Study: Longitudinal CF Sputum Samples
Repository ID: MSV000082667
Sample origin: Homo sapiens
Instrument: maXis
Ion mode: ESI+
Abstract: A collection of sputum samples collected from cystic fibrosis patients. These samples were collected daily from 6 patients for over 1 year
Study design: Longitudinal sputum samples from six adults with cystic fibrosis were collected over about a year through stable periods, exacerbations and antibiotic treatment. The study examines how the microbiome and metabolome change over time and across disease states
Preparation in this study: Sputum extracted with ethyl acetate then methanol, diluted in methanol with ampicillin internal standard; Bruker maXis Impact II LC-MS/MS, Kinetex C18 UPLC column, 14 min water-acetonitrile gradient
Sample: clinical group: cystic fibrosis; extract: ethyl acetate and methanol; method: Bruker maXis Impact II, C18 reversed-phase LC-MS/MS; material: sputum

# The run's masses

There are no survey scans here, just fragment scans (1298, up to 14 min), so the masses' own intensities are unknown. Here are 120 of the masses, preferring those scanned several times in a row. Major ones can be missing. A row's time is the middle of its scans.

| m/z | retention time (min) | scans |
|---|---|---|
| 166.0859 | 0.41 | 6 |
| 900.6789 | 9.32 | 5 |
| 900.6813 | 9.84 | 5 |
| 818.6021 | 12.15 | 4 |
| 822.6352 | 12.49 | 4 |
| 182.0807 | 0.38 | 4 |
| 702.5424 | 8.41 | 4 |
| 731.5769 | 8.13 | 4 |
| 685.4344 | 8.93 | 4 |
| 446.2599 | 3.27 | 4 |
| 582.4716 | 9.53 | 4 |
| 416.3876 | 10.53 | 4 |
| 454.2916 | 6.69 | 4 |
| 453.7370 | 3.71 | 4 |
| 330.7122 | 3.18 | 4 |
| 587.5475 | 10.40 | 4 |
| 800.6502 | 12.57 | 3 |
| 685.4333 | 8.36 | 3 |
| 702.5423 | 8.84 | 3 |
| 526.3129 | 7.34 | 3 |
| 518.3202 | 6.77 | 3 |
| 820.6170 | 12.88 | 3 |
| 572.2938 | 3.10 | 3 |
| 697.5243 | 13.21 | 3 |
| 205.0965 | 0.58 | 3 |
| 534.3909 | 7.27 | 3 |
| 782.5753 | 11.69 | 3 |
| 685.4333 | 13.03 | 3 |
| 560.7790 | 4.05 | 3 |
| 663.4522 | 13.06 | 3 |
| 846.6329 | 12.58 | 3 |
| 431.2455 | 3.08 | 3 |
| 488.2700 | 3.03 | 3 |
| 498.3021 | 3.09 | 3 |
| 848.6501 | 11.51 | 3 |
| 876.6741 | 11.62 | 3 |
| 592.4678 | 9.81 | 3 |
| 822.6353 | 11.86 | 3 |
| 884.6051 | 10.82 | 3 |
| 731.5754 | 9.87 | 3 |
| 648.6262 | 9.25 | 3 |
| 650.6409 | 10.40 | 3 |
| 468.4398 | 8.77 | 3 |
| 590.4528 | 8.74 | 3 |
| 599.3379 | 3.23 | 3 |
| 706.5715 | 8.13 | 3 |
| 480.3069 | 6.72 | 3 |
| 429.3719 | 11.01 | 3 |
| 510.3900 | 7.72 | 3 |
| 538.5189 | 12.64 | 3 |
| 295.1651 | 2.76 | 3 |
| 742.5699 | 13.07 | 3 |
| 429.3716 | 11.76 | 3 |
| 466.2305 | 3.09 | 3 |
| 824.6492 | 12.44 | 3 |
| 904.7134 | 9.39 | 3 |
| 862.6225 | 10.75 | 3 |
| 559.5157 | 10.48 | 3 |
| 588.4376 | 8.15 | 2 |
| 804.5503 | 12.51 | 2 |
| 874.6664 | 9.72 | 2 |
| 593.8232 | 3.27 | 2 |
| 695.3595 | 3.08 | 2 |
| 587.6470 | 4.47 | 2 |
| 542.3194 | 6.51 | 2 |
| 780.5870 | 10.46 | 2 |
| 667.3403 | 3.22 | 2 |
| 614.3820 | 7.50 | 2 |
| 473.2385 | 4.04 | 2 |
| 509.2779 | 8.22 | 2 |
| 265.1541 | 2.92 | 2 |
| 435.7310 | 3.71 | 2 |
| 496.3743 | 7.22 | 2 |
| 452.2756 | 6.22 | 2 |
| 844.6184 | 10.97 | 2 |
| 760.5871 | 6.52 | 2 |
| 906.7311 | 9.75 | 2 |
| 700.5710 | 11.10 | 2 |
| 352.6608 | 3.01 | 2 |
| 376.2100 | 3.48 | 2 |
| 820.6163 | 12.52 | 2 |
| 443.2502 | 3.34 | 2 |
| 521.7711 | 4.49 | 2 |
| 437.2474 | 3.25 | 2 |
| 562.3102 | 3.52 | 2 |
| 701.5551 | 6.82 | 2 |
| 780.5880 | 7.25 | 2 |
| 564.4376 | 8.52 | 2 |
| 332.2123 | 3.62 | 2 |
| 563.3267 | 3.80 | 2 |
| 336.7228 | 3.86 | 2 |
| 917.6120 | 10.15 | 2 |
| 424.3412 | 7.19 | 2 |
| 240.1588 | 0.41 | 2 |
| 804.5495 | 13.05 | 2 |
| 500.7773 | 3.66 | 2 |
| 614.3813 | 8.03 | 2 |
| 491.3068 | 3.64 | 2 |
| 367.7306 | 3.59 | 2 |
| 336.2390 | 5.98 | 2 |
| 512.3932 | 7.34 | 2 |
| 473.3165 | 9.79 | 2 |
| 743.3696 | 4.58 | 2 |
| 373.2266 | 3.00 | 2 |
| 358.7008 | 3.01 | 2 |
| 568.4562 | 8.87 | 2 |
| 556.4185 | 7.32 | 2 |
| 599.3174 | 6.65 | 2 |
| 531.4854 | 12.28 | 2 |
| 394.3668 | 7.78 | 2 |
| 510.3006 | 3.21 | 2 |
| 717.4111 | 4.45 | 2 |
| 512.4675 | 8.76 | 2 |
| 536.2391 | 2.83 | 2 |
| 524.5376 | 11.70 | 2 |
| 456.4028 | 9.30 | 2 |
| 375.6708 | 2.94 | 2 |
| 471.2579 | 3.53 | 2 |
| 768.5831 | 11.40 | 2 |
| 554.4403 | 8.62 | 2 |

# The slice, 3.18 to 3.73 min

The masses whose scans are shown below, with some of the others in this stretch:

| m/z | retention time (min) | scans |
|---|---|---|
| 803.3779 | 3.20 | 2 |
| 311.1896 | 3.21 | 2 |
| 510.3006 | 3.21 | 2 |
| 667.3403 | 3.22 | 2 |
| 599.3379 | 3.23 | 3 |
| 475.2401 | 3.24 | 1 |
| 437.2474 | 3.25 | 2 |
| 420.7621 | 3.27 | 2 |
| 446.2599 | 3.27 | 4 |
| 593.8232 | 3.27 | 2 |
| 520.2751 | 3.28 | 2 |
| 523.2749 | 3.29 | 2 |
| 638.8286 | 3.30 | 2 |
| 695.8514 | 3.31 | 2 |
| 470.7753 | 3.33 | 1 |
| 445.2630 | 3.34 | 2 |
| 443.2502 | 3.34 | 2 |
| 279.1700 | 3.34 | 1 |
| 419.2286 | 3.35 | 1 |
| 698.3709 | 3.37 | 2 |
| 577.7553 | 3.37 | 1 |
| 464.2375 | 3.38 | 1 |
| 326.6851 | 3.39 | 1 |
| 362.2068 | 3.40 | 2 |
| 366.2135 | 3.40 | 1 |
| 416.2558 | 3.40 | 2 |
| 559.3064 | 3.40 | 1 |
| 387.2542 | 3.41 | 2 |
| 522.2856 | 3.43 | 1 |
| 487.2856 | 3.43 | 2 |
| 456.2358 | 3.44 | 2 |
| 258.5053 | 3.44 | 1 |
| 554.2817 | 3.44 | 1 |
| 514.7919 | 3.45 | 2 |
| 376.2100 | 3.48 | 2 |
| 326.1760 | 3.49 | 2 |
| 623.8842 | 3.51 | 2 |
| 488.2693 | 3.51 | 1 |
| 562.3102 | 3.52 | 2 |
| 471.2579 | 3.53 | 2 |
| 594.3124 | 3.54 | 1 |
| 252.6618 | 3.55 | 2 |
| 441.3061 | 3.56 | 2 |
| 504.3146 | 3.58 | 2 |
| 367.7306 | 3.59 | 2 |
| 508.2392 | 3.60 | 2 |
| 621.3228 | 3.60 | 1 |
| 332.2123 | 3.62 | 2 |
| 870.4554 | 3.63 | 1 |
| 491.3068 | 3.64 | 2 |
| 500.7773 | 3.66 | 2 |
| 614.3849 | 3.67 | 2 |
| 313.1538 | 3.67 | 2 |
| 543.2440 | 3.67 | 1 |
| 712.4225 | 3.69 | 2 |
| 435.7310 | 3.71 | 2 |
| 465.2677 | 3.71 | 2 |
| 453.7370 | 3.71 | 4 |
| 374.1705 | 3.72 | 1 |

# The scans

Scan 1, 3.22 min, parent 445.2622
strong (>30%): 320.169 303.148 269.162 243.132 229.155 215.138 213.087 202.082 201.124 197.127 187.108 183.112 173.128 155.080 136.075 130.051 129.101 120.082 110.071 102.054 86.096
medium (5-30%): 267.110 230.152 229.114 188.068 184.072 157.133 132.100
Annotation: Low-mass fragments fit 173.128 C8H17N2O2+, 157.133 C8H17N2O+, 110.071 C5H8N3+, 102.054 C4H8NO2+, 86.096 C5H12N+. Commonly read as 110.071 (histidine immonium), though other structures fit.

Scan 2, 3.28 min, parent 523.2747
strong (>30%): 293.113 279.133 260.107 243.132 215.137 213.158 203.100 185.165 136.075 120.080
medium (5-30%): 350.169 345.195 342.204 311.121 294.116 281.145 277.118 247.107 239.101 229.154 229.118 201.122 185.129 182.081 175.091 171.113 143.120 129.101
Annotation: Likely formula C25H38N4O8 ([M+H]+, ion C25H39N4O8+). Estimated probability 0.96. Class: Polypeptides.
Peak formulas, by exact mass:
  m/z 350.169 C17H24N3O5+
  m/z 345.195 C23H25N2O+
  m/z 293.113 C14H17N2O5+
  m/z 281.145 C9H21N4O6+
  m/z 279.133 C14H19N2O4+
  m/z 277.118 C14H17N2O4+
  m/z 260.107 C18H14NO+
  m/z 247.107 C13H15N2O3+
  m/z 239.101 C11H15N2O4+
  m/z 229.154 C11H21N2O3+
  m/z 229.118 C10H17N2O4+
  m/z 213.158 C11H21N2O2+
  m/z 185.165 C10H21N2O+
  m/z 185.129 C9H17N2O2+
  m/z 182.081 C9H12NO3+
  m/z 136.075 C8H10NO+
  m/z 129.101 C6H13N2O+
  m/z 120.080 C8H10N+

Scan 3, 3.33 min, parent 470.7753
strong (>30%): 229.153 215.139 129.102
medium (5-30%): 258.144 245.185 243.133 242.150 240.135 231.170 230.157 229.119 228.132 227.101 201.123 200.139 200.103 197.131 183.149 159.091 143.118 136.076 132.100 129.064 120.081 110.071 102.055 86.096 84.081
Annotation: Low-mass fragments fit 159.091 C10H11N2+, 129.102 C6H13N2O+, 120.081 C8H10N+, 110.071 C5H8N3+, 102.055 C4H8NO2+, 86.096 C5H12N+, 84.081 C5H10N+. Commonly read as 159.091 (tryptophan immonium), 120.081 (phenylalanine immonium), 110.071 (histidine immonium), though other structures fit.

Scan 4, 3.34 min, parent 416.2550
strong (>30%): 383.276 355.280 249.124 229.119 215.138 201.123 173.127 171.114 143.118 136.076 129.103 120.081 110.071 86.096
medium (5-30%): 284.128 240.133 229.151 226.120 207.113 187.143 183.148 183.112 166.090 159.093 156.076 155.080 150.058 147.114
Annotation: Low-mass fragments fit 156.076 C6H10N3O2+, 143.118 C7H15N2O+, 110.071 C5H8N3+, 86.096 C5H12N+. Commonly read as 110.071 (histidine immonium), 86.096 (leucine or isoleucine immonium), though other structures fit.

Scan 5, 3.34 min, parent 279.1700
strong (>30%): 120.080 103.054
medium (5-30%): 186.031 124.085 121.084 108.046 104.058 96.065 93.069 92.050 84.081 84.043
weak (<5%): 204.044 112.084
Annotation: Likely formula C15H22N2O3 ([M+H]+, ion C15H23N2O3+). Estimated probability 0.92.
Peak formulas, by exact mass:
  m/z 120.080 C8H10N+
  m/z 103.054 C8H7+
  m/z 93.069 C7H9+
  m/z 92.050 C6H6N+
  m/z 84.081 C5H10N+
  m/z 84.043 C4H6NO+

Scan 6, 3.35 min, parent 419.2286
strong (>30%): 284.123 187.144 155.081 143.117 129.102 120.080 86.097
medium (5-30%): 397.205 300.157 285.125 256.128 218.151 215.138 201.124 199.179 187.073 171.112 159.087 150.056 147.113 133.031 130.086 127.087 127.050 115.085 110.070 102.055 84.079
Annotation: Low-mass fragments fit 155.081 C7H11N2O2+, 147.113 C6H15N2O2+, 130.086 C6H12NO2+, 129.102 C6H13N2O+, 127.050 C5H7N2O2+, 120.080 C8H10N+, 102.055 C4H8NO2+, 86.097 C5H12N+. Commonly read as 120.080 (phenylalanine immonium), 86.097 (leucine or isoleucine immonium), though other structures fit.

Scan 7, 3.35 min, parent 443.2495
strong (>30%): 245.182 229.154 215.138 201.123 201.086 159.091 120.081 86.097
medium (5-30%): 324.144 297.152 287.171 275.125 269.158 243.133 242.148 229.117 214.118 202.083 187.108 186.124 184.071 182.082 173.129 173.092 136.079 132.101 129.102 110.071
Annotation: Low-mass fragments fit 173.092 C7H13N2O3+, 159.091 C10H11N2+, 129.102 C6H13N2O+, 120.081 C8H10N+, 110.071 C5H8N3+. Commonly read as 159.091 (tryptophan immonium), 120.081 (phenylalanine immonium), 110.071 (histidine immonium), though other structures fit.

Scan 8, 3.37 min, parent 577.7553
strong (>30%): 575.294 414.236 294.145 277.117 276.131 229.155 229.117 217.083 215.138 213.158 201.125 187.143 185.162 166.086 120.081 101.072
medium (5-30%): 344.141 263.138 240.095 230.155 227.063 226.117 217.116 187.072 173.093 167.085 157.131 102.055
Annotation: Low-mass fragments fit 120.081 C8H10N+, 102.055 C4H8NO2+. Commonly read as 120.081 (phenylalanine immonium), though other structures fit.

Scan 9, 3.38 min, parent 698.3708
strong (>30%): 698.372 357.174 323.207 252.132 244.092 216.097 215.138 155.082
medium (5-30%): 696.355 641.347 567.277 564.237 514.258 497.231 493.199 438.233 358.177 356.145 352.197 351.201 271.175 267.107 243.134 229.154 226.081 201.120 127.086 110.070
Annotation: Tentative composition C31H52N7O11+. This scan alone may not settle the call. Estimated probability 0.73.
Peak formulas, by exact mass:
  m/z 698.372 precursor
  m/z 641.347 C29H49N6O10+ loss of C2H3NO
  m/z 497.231 C18H35N5O11+•
  m/z 493.199 C18H31N5O11+•
  m/z 357.174 C14H29O10+
  m/z 352.197 C16H26N5O4+
  m/z 323.207 C16H27N4O3+
  m/z 271.175 C12H23N4O3+
  m/z 267.107 C10H19O8+
  m/z 244.092 C9H14N3O5+
  m/z 229.154 C11H21N2O3+
  m/z 226.081 C9H12N3O4+
  m/z 216.097 C8H14N3O4+
  m/z 215.138 C10H19N2O3+
  m/z 155.082 C7H11N2O2+
  m/z 127.086 C6H11N2O+

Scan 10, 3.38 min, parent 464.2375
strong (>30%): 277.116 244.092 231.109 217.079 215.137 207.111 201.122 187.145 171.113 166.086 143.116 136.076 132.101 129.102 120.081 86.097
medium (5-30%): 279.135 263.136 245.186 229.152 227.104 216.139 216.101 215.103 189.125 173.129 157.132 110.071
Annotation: Tentative composition C23H34N3O7+. Estimated probability 0.54.
Peak formulas, by exact mass:
  m/z 245.186 C12H25N2O3+
  m/z 244.092 C9H14N3O5+
  m/z 216.101 C13H14NO2+
  m/z 215.103 C9H15N2O4+
  m/z 207.111 C11H15N2O2+
  m/z 201.122 C9H17N2O3+
  m/z 189.125 C11H15N3+•
  m/z 173.129 C8H17N2O2+
  m/z 171.113 C8H15N2O2+
  m/z 166.086 C9H12NO2+
  m/z 157.132 C8H17N2O+
  m/z 136.076 C8H10NO+
  m/z 132.101 C6H14NO2+
  m/z 129.102 C6H13N2O+
  m/z 120.081 C8H10N+
  m/z 110.071 C5H8N3+
  m/z 86.097 C5H12N+

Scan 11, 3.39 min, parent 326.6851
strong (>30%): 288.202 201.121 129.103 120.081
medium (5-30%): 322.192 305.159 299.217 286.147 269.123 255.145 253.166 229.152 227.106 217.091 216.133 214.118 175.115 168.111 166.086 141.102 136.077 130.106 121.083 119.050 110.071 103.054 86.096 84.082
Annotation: Low-mass fragments fit 110.071 C5H8N3+, 103.054 C8H7+, 86.096 C5H12N+. Commonly read as 110.071 (histidine immonium), though other structures fit.

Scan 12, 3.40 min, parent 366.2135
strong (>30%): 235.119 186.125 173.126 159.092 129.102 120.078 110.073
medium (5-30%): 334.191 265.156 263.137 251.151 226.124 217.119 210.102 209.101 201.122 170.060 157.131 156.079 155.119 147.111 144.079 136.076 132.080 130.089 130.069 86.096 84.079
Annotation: Low-mass fragments fit 132.080 C9H10N+, 129.102 C6H13N2O+, 86.096 C5H12N+. Commonly read as 86.096 (leucine or isoleucine immonium), though other structures fit.

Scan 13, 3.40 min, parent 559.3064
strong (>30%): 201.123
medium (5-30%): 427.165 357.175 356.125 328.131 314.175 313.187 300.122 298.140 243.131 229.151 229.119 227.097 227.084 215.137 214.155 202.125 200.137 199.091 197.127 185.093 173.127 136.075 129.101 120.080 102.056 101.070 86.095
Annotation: Tentative composition C24H43N6O9+. This scan alone may not settle the call. Estimated probability 0.73.
Peak formulas, by exact mass:
  m/z 357.175 C15H25N4O6+
  m/z 313.187 C14H25N4O4+
  m/z 300.122 C17H18NO4+
  m/z 229.119 C11H13N6+
  m/z 227.097 C5H15N4O6+
  m/z 227.084 C18H11+
  m/z 214.155 C10H20N3O2+
  m/z 201.123 C9H17N2O3+
  m/z 197.127 C8H15N5O+•
  m/z 136.075 C8H10NO+
  m/z 129.101 C6H13N2O+
  m/z 120.080 C8H10N+
  m/z 101.070 C4H9N2O+
  m/z 86.095 C5H12N+

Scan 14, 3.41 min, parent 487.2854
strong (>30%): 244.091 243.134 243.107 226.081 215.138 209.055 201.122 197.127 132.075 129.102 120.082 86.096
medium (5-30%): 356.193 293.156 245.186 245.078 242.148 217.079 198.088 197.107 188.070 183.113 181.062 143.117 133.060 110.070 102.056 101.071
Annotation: Tentative composition C21H39N6O7+. Estimated probability 0.69.
Peak formulas, by exact mass:
  m/z 293.156 C9H21N6O5+
  m/z 245.186 C12H25N2O3+
  m/z 245.078 C10H9N6O2+
  m/z 244.091 C7H12N6O4+•
  m/z 243.107 C9H15N4O4+
  m/z 242.148 C9H18N6O2+•
  m/z 226.081 C9H12N3O4+
  m/z 217.079 C6H11N5O4+•
  m/z 215.138 C10H19N2O3+
  m/z 209.055 C9H9N2O4+
  m/z 201.122 C9H17N2O3+
  m/z 198.088 C8H12N3O3+
  m/z 197.127 C10H17N2O2+
  m/z 197.107 C13H13N2+
  m/z 188.070 C11H10NO2+
  m/z 183.113 C9H15N2O2+
  m/z 133.060 C4H9N2O3+
  m/z 129.102 C6H13N2O+
  m/z 110.070 C5H8N3+
  m/z 102.056 C4H8NO2+
  m/z 101.071 C4H9N2O+
  m/z 86.096 C5H12N+

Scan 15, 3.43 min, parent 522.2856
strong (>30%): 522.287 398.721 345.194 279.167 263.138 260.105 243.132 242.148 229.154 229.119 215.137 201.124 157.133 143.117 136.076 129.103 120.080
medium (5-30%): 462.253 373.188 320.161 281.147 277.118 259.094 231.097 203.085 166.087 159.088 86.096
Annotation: Low-mass fragments fit 157.133 C8H17N2O+, 143.117 C7H15N2O+, 136.076 C8H10NO+, 120.080 C8H10N+, 86.096 C5H12N+. Commonly read as 136.076 (tyrosine immonium), 120.080 (phenylalanine immonium), 86.096 (leucine or isoleucine immonium), though other structures fit.

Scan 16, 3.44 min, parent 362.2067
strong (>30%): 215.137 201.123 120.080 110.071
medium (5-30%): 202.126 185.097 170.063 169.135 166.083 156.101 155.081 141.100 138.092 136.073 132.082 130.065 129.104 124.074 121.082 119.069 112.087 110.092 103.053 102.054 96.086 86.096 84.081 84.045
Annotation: The ion is C19H28N3O4+. This scan alone may not settle the call. Estimated probability 0.95.
Peak formulas, by exact mass:
  m/z 201.123 C9H17N2O3+
  m/z 156.101 C8H14NO2+
  m/z 155.081 C7H11N2O2+
  m/z 130.065 C9H8N+
  m/z 120.080 C8H10N+
  m/z 112.087 C5H10N3+
  m/z 110.071 C5H8N3+
  m/z 103.053 C8H7+
  m/z 102.054 C4H8NO2+
  m/z 86.096 C5H12N+
  m/z 84.081 C5H10N+
  m/z 84.045 C4H6NO+

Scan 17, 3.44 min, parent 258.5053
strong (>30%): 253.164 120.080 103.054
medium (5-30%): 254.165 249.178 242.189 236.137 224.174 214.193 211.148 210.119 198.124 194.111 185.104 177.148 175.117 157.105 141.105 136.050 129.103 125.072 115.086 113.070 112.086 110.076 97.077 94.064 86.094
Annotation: Not annotated.

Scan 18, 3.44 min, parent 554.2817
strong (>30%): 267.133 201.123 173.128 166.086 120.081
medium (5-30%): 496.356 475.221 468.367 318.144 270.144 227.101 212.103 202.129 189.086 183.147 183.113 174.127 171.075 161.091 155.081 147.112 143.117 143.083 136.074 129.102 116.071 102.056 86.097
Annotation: Likely formula C25H39N5O9 ([M+H]+, ion C25H40N5O9+). Estimated probability 0.78.
Peak formulas, by exact mass:
  m/z 318.144 C16H20N3O4+
  m/z 270.144 C12H20N3O4+
  m/z 267.133 C13H19N2O4+
  m/z 227.101 C10H15N2O4+
  m/z 212.103 C9H14N3O3+
  m/z 201.123 C9H17N2O3+
  m/z 189.086 C7H13N2O4+
  m/z 183.113 C9H15N2O2+
  m/z 174.127 C12H16N+
  m/z 173.128 C8H17N2O2+
  m/z 171.075 C5H9N5O2+•
  m/z 166.086 C9H12NO2+
  m/z 161.091 C6H13N2O3+
  m/z 155.081 C7H11N2O2+
  m/z 147.112 C6H15N2O2+
  m/z 143.117 C7H15N2O+
  m/z 129.102 C6H13N2O+
  m/z 120.081 C8H10N+
  m/z 116.071 C5H10NO2+
  m/z 86.097 C5H12N+

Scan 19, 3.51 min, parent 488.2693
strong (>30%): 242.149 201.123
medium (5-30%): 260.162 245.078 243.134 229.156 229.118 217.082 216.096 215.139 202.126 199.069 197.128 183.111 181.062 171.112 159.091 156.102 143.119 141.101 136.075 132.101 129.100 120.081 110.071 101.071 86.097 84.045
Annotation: The ion is C21H38N5O8+. Estimated probability 0.94.
Peak formulas, by exact mass:
  m/z 243.134 C11H19N2O4+
  m/z 242.149 C11H20N3O3+
  m/z 229.118 C10H17N2O4+
  m/z 217.082 C8H13N2O5+
  m/z 215.139 C10H19N2O3+
  m/z 201.123 C9H17N2O3+
  m/z 197.128 C10H17N2O2+
  m/z 183.111 C9H15N2O2+
  m/z 171.112 C8H15N2O2+
  m/z 159.091 C10H11N2+
  m/z 156.102 C8H14NO2+
  m/z 136.075 C8H10NO+
  m/z 132.101 C6H14NO2+
  m/z 120.081 C8H10N+
  m/z 110.071 C5H8N3+
  m/z 101.071 C4H9N2O+
  m/z 84.045 C4H6NO+

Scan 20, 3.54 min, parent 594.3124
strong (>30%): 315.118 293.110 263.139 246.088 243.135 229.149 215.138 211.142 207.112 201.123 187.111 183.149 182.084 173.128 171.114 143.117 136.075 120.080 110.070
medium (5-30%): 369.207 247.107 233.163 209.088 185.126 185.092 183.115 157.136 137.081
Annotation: Low-mass fragments fit 173.128 C8H17N2O2+, 136.075 C8H10NO+, 120.080 C8H10N+, 110.070 C5H8N3+. Commonly read as 136.075 (tyrosine immonium), 120.080 (phenylalanine immonium), 110.070 (histidine immonium), though other structures fit.

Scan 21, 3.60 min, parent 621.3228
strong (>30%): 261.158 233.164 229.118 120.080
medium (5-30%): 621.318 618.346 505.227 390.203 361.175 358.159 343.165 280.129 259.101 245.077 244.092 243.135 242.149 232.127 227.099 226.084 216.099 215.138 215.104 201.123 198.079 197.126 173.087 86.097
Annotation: Likely formula C29H44N6O9 ([M+H]+, ion C29H45N6O9+). Estimated probability 0.96.
Peak formulas, by exact mass:
  m/z 621.318 precursor
  m/z 505.227 C24H33N4O8+
  m/z 390.203 C22H30O6+•
  m/z 361.175 C19H25N2O5+
  m/z 358.159 C15H24N3O7+
  m/z 343.165 C19H23N2O4+
  m/z 280.129 C13H18N3O4+
  m/z 261.158 C15H21N2O2+
  m/z 259.101 C8H19O9+
  m/z 244.092 C9H14N3O5+
  m/z 243.135 C12H15N6+
  m/z 242.149 C11H20N3O3+
  m/z 233.164 C14H21N2O+
  m/z 229.118 C10H17N2O4+
  m/z 227.099 C5H15N4O6+
  m/z 226.084 C12H10N4O+•
  m/z 215.138 C10H19N2O3+
  m/z 215.104 C10H11N6+
  m/z 201.123 C9H17N2O3+
  m/z 198.079 C12H10N2O+•
  m/z 197.126 C8H15N5O+•
  m/z 120.080 C8H10N+
Candidates for C29H44N6O9 [M+H]+, with the chance of each:
  CCC(C)C(NC(=O)C(N)Cc1ccccc1)C(=O)NC(CCC(=O)O)C(=O)NC(CC(N)=O)C(=O)NC(C(=O)O)C(C)C (in silico) 6%
  CC(C)CC(NC(=O)C(N)Cc1ccccc1)C(=O)NC(CCC(=O)O)C(=O)NC(CC(N)=O)C(=O)NC(C(=O)O)C(C)C (in silico) 5%
  something else 89%

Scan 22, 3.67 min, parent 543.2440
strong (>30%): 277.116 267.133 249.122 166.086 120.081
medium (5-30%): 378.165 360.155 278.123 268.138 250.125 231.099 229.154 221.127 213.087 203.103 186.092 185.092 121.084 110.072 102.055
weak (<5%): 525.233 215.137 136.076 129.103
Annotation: Likely formula C27H34N4O8 ([M+H]+, ion C27H35N4O8+). Estimated probability 0.97.
Peak formulas, by exact mass:
  m/z 525.233 C27H33N4O7+ loss of H2O
  m/z 378.165 C18H24N3O6+
  m/z 360.155 C18H22N3O5+
  m/z 278.123 C11H20NO7+
  m/z 267.133 C13H19N2O4+
  m/z 249.122 C13H17N2O3+
  m/z 229.154 C11H21N2O3+
  m/z 221.127 C12H17N2O2+
  m/z 213.087 C9H13N2O4+
  m/z 186.092 C12H12NO+
  m/z 185.092 C8H13N2O3+
  m/z 166.086 C9H12NO2+
  m/z 136.076 C8H10NO+
  m/z 129.103 C6H13N2O+
  m/z 120.081 C8H10N+
  m/z 110.072 C5H8N3+
  m/z 102.055 C4H8NO2+
Candidates for C27H34N4O8 [M+H]+, with the chance of each:
  CC(O)C(NC(=O)C(CCC(=O)O)NC(=O)C(N)Cc1ccccc1)C(=O)NC(Cc1ccccc1)C(=O)O (in silico) 16%
  something else 84%

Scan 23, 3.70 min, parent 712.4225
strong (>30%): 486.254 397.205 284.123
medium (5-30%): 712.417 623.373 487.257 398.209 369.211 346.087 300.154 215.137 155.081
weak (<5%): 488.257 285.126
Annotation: Likely formula C33H57N7O10 ([M+H]+, ion C33H58N7O10+). Estimated probability 0.92.
Peak formulas, by exact mass:
  m/z 712.417 precursor
  m/z 623.373 C30H51N6O8+ loss of C3H7NO2
  m/z 486.254 C21H36N5O8+
  m/z 397.205 C17H33O10+
  m/z 369.211 C16H33O9+
  m/z 300.154 C13H22N3O5+
  m/z 284.123 C12H18N3O5+
  m/z 155.081 C7H11N2O2+

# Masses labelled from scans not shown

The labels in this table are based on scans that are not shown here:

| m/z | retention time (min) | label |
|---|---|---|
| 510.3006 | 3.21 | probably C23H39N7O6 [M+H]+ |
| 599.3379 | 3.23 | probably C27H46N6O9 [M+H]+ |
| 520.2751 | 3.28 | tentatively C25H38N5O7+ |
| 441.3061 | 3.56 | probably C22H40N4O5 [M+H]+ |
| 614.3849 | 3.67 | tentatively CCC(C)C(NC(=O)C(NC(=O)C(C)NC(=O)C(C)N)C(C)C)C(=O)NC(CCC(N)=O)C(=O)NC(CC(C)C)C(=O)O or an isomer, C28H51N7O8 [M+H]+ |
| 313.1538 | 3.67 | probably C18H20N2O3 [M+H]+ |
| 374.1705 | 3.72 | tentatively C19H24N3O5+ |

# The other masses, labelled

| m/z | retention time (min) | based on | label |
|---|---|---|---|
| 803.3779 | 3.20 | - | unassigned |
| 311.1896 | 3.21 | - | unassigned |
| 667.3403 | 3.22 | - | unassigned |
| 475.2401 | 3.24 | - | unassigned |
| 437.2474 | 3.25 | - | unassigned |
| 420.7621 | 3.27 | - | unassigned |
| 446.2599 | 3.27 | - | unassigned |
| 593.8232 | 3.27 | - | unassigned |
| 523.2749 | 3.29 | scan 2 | probably C25H38N4O8 [M+H]+ |
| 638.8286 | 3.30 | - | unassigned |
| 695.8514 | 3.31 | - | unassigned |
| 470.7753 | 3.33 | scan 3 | unassigned |
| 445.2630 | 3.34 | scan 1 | unassigned |
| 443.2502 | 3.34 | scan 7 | unassigned |
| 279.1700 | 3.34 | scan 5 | probably C15H22N2O3 [M+H]+ |
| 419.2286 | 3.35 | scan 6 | unassigned |
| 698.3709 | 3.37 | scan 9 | tentatively C31H52N7O11+ |
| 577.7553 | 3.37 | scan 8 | unassigned |
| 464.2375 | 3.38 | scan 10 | tentatively C23H34N3O7+ |
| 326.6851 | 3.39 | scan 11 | unassigned |
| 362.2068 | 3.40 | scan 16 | probably C19H28N3O4+ |
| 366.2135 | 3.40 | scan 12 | unassigned |
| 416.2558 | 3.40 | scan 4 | unassigned |
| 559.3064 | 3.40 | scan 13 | tentatively C24H43N6O9+ |
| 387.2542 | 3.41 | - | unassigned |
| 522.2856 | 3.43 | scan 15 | unassigned |
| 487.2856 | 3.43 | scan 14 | tentatively C21H39N6O7+ |
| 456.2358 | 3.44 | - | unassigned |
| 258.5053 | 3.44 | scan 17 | unassigned |
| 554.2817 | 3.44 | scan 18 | probably C25H39N5O9 [M+H]+ |
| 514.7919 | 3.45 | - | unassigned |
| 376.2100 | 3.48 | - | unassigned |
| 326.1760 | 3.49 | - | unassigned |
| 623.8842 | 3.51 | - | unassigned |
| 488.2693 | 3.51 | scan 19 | C21H38N5O8+ |
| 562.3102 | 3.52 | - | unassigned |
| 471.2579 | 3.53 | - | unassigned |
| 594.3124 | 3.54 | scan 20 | unassigned |
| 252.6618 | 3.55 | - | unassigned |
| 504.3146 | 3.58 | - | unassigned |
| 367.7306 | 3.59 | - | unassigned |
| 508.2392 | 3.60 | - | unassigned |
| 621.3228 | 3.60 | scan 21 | probably C29H44N6O9 [M+H]+ |
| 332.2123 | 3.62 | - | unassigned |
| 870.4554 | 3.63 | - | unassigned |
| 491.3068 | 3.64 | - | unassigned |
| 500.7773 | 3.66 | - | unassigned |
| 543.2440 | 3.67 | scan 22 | probably C27H34N4O8 [M+H]+ |
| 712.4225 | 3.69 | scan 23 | probably C33H57N7O10 [M+H]+ |
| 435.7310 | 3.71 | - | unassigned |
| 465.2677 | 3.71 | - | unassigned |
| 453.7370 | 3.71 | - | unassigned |